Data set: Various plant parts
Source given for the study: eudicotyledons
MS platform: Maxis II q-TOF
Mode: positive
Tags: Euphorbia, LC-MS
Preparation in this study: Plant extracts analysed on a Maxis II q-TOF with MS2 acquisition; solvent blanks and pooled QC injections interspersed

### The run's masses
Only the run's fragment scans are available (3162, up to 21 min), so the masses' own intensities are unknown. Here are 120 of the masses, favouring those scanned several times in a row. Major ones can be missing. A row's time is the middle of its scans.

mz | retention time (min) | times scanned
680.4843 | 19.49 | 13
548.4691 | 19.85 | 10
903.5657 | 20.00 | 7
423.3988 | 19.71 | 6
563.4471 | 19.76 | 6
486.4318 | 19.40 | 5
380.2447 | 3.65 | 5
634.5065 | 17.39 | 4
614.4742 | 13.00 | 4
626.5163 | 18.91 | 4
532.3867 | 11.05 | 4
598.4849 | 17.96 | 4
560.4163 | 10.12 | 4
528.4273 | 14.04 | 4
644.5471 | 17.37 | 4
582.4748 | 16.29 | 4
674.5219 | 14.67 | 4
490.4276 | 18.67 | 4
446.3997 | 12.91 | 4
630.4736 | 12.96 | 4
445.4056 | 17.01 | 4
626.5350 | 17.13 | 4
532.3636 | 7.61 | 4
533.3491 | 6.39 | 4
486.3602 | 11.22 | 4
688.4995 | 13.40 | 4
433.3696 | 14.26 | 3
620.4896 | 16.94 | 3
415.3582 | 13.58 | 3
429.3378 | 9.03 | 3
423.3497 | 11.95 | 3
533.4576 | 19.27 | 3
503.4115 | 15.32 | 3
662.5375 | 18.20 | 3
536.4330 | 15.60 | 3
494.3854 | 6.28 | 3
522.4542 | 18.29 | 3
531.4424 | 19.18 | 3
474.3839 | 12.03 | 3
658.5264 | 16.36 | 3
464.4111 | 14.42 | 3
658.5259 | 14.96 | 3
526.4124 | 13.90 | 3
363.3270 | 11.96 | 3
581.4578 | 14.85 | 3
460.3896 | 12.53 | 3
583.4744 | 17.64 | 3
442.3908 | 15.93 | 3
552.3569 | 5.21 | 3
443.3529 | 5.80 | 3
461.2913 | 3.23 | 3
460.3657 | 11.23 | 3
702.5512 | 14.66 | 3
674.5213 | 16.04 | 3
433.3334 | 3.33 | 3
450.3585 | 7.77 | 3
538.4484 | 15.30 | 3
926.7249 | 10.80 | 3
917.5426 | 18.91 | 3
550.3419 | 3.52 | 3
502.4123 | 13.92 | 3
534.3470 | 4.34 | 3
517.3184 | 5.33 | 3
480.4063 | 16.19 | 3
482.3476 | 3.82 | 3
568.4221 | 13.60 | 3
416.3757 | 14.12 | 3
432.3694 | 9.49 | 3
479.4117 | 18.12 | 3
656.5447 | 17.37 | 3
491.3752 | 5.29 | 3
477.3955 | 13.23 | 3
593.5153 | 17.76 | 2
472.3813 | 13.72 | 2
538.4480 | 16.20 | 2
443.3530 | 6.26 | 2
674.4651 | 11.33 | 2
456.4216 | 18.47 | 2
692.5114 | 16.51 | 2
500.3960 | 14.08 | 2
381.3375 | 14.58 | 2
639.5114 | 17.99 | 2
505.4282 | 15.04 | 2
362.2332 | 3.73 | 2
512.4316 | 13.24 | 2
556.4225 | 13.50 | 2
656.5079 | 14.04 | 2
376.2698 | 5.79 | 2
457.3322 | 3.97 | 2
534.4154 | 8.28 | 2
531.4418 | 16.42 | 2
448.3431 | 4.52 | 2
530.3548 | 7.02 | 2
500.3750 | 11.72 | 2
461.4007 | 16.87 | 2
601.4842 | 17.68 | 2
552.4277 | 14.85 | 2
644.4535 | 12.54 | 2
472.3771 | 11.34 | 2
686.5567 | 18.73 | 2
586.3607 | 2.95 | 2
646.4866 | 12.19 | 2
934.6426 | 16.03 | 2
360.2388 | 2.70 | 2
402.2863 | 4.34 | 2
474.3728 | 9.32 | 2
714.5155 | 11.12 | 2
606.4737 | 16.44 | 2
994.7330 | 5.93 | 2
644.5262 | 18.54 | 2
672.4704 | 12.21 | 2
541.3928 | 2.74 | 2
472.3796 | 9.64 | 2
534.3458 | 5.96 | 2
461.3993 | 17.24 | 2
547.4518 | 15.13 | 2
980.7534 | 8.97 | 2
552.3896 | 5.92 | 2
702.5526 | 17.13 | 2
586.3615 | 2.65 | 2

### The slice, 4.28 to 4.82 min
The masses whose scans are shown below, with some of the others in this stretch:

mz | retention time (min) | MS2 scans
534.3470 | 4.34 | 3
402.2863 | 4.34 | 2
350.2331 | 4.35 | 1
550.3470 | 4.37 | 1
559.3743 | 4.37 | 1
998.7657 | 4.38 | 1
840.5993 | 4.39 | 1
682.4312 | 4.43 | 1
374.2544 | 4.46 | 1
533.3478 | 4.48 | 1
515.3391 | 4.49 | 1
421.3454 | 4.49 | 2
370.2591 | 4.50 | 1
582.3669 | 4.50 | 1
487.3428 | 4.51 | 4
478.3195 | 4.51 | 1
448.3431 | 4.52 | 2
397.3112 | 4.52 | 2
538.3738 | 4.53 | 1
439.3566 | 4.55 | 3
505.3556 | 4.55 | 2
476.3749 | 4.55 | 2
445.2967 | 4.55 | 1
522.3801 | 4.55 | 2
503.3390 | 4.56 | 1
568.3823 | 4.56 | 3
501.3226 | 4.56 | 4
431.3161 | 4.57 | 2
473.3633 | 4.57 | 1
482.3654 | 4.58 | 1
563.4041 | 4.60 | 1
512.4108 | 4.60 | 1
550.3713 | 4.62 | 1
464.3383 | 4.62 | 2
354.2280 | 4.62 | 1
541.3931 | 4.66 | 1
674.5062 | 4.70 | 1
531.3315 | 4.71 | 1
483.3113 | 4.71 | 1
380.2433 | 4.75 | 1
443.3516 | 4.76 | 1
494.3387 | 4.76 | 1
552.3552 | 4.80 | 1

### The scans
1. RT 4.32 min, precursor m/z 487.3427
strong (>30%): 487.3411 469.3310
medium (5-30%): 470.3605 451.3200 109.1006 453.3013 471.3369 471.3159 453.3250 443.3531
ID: Composition C30H47O5+; not identified further.
Structure candidates for C30H46O5 [M+H]+, most likely first:
Quillaic acid, CC1(C)CCC2(C(=O)O)C(O)CC3(C)C(=CCC4C5(C)CCC(O)C(C)(C=O)C5CCC43C)C2C1 (0.06)
actinidic acid, C=C1CCC2(C(=O)O)CCC3(C)C(=CCC4C5(C)CC(O)C(O)C(C)(CO)C5CCC43C)C2C1C (0.05)
something else (0.89)
Annotated peaks:
487.3411 precursor
469.3310 C30H45O4+ (loss of H2O)
453.3013 C29H41O4+
451.3200 C30H43O3+ (loss of 2 H2O)
443.3531 C29H47O3+ (loss of CO2)
109.1006 C8H13+

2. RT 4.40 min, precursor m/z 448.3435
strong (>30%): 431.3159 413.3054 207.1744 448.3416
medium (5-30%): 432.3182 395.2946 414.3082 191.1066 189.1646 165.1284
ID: Composition C27H46NO4+; not identified further.
Annotated peaks:
448.3416 precursor
431.3159 C27H43O4+ (loss of NH3)
413.3054 C27H41O3+ (loss of H2O + NH3)
395.2946 C27H39O2+ (loss of 2 H2O + NH3)
207.1744 C14H23O+
191.1066 C12H15O2+
189.1646 C14H21+
165.1284 C11H17O+

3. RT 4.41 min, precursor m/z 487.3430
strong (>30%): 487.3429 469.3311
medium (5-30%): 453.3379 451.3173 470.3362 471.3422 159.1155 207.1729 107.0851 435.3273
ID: Composition C30H47O5+; not identified further. A better scan would help confirm this.

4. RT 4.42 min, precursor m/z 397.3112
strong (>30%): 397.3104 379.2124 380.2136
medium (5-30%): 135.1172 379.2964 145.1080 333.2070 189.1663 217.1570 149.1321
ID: Ion formula probably C27H41O2+.

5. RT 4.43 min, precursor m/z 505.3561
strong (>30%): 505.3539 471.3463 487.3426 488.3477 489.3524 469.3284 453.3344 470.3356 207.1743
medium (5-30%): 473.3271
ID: Ion formula probably C30H49O6+. A better scan would help confirm this.

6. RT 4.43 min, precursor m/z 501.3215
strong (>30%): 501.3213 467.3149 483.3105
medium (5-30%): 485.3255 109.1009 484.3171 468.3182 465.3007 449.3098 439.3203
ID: Ion formula probably C30H45O6+.

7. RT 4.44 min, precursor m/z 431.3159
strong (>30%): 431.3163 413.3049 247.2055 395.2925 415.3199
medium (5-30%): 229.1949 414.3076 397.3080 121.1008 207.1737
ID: Composition C27H43O4+; not identified further.
Annotated peaks:
431.3163 precursor
413.3049 C27H41O3+ (loss of H2O)
247.2055 C17H27O+
229.1949 C17H25+

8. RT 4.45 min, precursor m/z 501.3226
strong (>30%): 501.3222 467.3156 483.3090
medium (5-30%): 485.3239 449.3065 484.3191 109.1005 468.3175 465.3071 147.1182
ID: Ion formula probably C30H45O6+. A better scan would help confirm this.

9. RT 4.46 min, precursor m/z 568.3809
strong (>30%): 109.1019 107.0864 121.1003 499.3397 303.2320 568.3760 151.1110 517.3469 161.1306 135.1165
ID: Small ions: 109.1019 C8H13+, 107.0864 C8H11+.

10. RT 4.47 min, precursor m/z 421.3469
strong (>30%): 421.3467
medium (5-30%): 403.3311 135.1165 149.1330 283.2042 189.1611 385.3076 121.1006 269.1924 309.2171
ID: Ion formula probably C30H45O+. May be an in-source fragment.

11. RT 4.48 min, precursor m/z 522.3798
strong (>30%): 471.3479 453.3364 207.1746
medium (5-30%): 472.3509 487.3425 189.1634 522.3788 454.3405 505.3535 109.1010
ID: Likely formula C30H48O6 ([M+NH4]+, ion C30H52NO6+).

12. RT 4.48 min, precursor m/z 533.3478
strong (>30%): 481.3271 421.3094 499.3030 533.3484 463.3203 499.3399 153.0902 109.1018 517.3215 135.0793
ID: Small ions: 109.1018 C8H13+.

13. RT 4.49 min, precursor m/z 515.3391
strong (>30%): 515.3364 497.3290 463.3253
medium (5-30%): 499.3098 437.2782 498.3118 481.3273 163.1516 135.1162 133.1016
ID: Ion formula probably C31H47O6+.

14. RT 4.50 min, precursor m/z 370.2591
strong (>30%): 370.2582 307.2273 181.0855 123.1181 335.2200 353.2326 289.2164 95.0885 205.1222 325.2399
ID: Composition C20H36NO5+; not identified further.
Annotated peaks:
370.2582 precursor
353.2326 C20H33O5+ (loss of NH3)
325.2399 C19H33O4+ (loss of CH3NO)
307.2273 C19H31O3+ (loss of CH5NO2)
289.2164 C19H29O2+
181.0855 C10H13O3+

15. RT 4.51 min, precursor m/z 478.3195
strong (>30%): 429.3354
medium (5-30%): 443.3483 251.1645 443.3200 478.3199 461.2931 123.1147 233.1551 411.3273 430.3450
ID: Losses from the precursor: NH3 to 461.2931.

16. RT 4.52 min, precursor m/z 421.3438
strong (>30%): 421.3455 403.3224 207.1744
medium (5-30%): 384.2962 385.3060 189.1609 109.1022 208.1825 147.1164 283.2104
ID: Small ions: 109.1022 C8H13+.

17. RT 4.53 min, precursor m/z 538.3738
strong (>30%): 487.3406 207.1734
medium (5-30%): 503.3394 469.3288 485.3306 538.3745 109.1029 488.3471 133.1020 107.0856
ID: Likely formula C30H48O7 ([M+NH4]+, ion C30H52NO7+).

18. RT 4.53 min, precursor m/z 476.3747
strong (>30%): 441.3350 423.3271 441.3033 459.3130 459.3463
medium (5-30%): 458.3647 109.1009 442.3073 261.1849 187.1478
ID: Losses from the precursor: H2O to 458.3647. Small ions: 109.1009 C8H13+.

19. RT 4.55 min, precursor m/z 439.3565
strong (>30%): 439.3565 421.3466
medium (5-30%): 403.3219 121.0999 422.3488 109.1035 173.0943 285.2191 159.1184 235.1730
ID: Ion formula probably C30H47O2+.

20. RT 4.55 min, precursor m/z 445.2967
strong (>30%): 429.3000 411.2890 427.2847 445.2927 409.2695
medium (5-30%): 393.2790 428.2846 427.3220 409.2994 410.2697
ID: No confident match or formula.

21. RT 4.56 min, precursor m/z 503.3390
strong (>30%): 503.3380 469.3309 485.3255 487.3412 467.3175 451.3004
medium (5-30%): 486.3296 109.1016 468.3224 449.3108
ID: Ion formula probably C30H47O6+.
Annotated peaks:
503.3380 precursor
485.3255 C30H45O5+ (loss of H2O)
468.3224 C30H44O4+•
467.3175 C30H43O4+ (loss of 2 H2O)
109.1016 C8H13+

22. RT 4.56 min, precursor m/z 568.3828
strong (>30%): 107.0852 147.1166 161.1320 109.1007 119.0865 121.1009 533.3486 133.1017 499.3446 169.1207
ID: Losses from the precursor: H2O + NH3 to 533.3486. Small ions: 119.0865 C9H11+, 107.0852 C8H11+.

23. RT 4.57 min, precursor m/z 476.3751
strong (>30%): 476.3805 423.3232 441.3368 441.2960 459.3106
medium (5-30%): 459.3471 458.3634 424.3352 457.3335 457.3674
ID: Losses from the precursor: NH3 to 459.3471, H2O to 458.3634, H2O + NH3 to 441.3368.

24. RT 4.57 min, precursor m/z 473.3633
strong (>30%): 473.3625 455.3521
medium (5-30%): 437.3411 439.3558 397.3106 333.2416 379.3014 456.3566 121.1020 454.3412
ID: Composition C30H49O4+; not identified further. Class: Prenol lipids.
Annotated peaks:
473.3625 precursor
455.3521 C30H47O3+ (loss of H2O)
437.3411 C30H45O2+ (loss of 2 H2O)
397.3106 C27H41O2+ (loss of C3H8O2)
379.3014 C27H39O+
333.2416 C21H33O3+

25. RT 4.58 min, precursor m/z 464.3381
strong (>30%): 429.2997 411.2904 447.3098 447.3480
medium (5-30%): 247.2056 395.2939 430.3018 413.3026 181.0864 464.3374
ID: Likely formula C27H42O5 ([M+NH4]+, ion C27H46NO5+).
Annotated peaks:
464.3374 precursor
447.3098 C27H43O5+ (loss of NH3)
429.2997 C27H41O4+ (loss of H2O + NH3)
411.2904 C27H39O3+ (loss of 2 H2O + NH3)
247.2056 C17H27O+
181.0864 C10H13O3+

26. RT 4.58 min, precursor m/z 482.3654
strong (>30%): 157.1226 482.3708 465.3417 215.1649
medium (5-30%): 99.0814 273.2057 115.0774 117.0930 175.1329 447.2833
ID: Losses from the precursor: NH3 to 465.3417. Small ions: 99.0814 C6H11O+. Tentative formulas, best first: C28H52NO3S+ 0.44.

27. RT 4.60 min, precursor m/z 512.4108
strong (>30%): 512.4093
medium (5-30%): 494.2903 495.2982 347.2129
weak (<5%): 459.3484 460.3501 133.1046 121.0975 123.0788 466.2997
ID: No confident match or formula.

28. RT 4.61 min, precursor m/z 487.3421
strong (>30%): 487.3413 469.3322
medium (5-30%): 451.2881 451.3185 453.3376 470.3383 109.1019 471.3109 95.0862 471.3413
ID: Composition C30H47O5+; not identified further.
Annotated peaks:
487.3413 precursor
471.3109 C29H43O5+ (loss of CH4)
469.3322 C30H45O4+ (loss of H2O)
109.1019 C8H13+
95.0862 C7H11+

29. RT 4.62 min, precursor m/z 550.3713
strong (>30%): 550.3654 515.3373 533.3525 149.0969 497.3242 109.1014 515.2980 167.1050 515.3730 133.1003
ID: Losses from the precursor: H2O + NH3 to 515.3373. Small ions: 109.1014 C8H13+.

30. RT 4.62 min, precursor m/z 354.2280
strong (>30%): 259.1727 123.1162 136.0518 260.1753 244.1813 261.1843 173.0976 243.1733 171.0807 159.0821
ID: Ion formula probably C19H32NO5+. A better scan would help confirm this.

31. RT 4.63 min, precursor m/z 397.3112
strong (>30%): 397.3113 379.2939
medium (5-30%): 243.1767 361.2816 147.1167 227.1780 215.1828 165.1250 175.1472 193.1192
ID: Composition C27H41O2+; not identified further.

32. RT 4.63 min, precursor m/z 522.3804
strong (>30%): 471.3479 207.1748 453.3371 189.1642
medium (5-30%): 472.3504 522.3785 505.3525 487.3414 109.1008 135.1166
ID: Composition C30H52NO6+; not identified further.

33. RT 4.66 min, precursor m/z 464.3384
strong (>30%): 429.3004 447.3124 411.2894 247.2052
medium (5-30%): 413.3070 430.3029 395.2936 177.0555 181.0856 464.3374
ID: Likely formula C27H42O5 ([M+NH4]+, ion C27H46NO5+).
Annotated peaks:
464.3374 precursor
447.3124 C27H43O5+ (loss of NH3)
429.3004 C27H41O4+ (loss of H2O + NH3)
411.2894 C27H39O3+ (loss of 2 H2O + NH3)
247.2052 C17H27O+
181.0856 C10H13O3+
177.0555 C10H9O3+

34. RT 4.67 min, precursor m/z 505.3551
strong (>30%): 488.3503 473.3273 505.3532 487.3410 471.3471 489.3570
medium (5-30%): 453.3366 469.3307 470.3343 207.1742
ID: Ion formula probably C30H49O6+.
Annotated peaks:
505.3532 precursor
488.3503 C30H48O5+•
487.3410 C30H47O5+ (loss of H2O)
473.3273 C29H45O5+ (loss of CH4O)
469.3307 C30H45O4+ (loss of 2 H2O)
207.1742 C14H23O+

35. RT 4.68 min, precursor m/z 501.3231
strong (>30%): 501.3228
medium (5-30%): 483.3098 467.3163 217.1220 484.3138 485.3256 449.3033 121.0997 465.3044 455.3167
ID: Composition C30H45O6+; not identified further.

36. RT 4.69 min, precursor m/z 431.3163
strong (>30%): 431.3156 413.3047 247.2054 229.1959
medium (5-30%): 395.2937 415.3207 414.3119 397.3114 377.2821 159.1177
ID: Composition C27H43O4+; not identified further.
Annotated peaks:
431.3156 precursor
414.3119 C27H42O3+•
413.3047 C27H41O3+ (loss of H2O)
395.2937 C27H39O2+ (loss of 2 H2O)
247.2054 C17H27O+
229.1959 C17H25+

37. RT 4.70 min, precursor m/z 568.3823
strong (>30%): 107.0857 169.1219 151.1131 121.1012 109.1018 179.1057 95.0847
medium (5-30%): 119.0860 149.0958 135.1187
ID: Small ions: 151.1131 C10H15O+, 119.0860 C9H11+, 109.1018 C8H13+, 107.0857 C8H11+.

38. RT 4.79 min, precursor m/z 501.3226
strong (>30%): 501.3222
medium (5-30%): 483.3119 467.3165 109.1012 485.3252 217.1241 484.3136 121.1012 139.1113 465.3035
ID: Composition C30H45O6+; not identified further.
Annotated peaks:
501.3222 precursor
483.3119 C30H43O5+ (loss of H2O)
465.3035 C30H41O4+ (loss of 2 H2O)
217.1241 C14H17O2+
139.1113 C9H15O+
109.1012 C8H13+

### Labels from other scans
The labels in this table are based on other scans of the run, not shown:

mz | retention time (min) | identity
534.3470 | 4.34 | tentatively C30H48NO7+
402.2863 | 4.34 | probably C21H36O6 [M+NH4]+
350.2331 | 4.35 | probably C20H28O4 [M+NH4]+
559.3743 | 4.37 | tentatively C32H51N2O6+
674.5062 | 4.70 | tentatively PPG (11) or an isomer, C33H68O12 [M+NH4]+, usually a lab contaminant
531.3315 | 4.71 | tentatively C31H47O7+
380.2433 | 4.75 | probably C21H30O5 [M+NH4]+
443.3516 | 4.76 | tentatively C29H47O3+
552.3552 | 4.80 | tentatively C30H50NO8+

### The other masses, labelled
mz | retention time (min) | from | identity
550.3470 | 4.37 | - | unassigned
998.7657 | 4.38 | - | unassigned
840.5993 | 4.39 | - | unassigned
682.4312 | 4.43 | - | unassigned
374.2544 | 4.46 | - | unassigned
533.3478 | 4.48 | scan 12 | unassigned
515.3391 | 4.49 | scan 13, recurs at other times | tentatively C31H47O6+ (perhaps background, or a peak's tail)
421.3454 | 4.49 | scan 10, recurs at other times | tentatively C30H45O+ (perhaps background, or a peak's tail)
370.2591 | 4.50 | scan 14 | C20H36NO5+
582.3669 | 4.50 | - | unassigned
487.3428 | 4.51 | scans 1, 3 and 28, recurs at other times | C30H47O5+ (perhaps background, or a peak's tail)
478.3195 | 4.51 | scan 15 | unassigned
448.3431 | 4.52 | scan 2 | C27H46NO4+
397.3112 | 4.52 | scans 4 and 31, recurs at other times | tentatively C27H41O2+ (perhaps background, or a peak's tail)
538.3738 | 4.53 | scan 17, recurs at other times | probably C30H48O7 [M+NH4]+ (perhaps background, or a peak's tail)
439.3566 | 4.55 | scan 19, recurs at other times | tentatively C30H47O2+ (perhaps background, or a peak's tail)
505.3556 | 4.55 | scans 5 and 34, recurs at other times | tentatively C30H49O6+ (perhaps background, or a peak's tail)
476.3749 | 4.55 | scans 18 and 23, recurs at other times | unassigned (perhaps background, or a peak's tail)
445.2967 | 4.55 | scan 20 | unassigned
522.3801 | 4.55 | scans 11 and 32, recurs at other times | probably C30H48O6 [M+NH4]+ (perhaps background, or a peak's tail)
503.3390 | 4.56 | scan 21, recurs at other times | tentatively C30H47O6+ (perhaps background, or a peak's tail)
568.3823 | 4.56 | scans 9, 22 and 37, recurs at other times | unassigned (perhaps background, or a peak's tail)
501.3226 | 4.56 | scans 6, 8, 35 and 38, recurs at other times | tentatively C30H45O6+ (perhaps background, or a peak's tail)
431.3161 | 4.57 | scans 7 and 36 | C27H43O4+
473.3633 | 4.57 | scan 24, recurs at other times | C30H49O4+ (perhaps background, or a peak's tail)
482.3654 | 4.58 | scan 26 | unassigned
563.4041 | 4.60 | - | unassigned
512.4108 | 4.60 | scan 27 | unassigned
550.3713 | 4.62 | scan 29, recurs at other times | unassigned (perhaps background, or a peak's tail)
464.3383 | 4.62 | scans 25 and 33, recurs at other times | probably C27H42O5 [M+NH4]+ (perhaps background, or a peak's tail)
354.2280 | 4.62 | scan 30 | tentatively C19H32NO5+
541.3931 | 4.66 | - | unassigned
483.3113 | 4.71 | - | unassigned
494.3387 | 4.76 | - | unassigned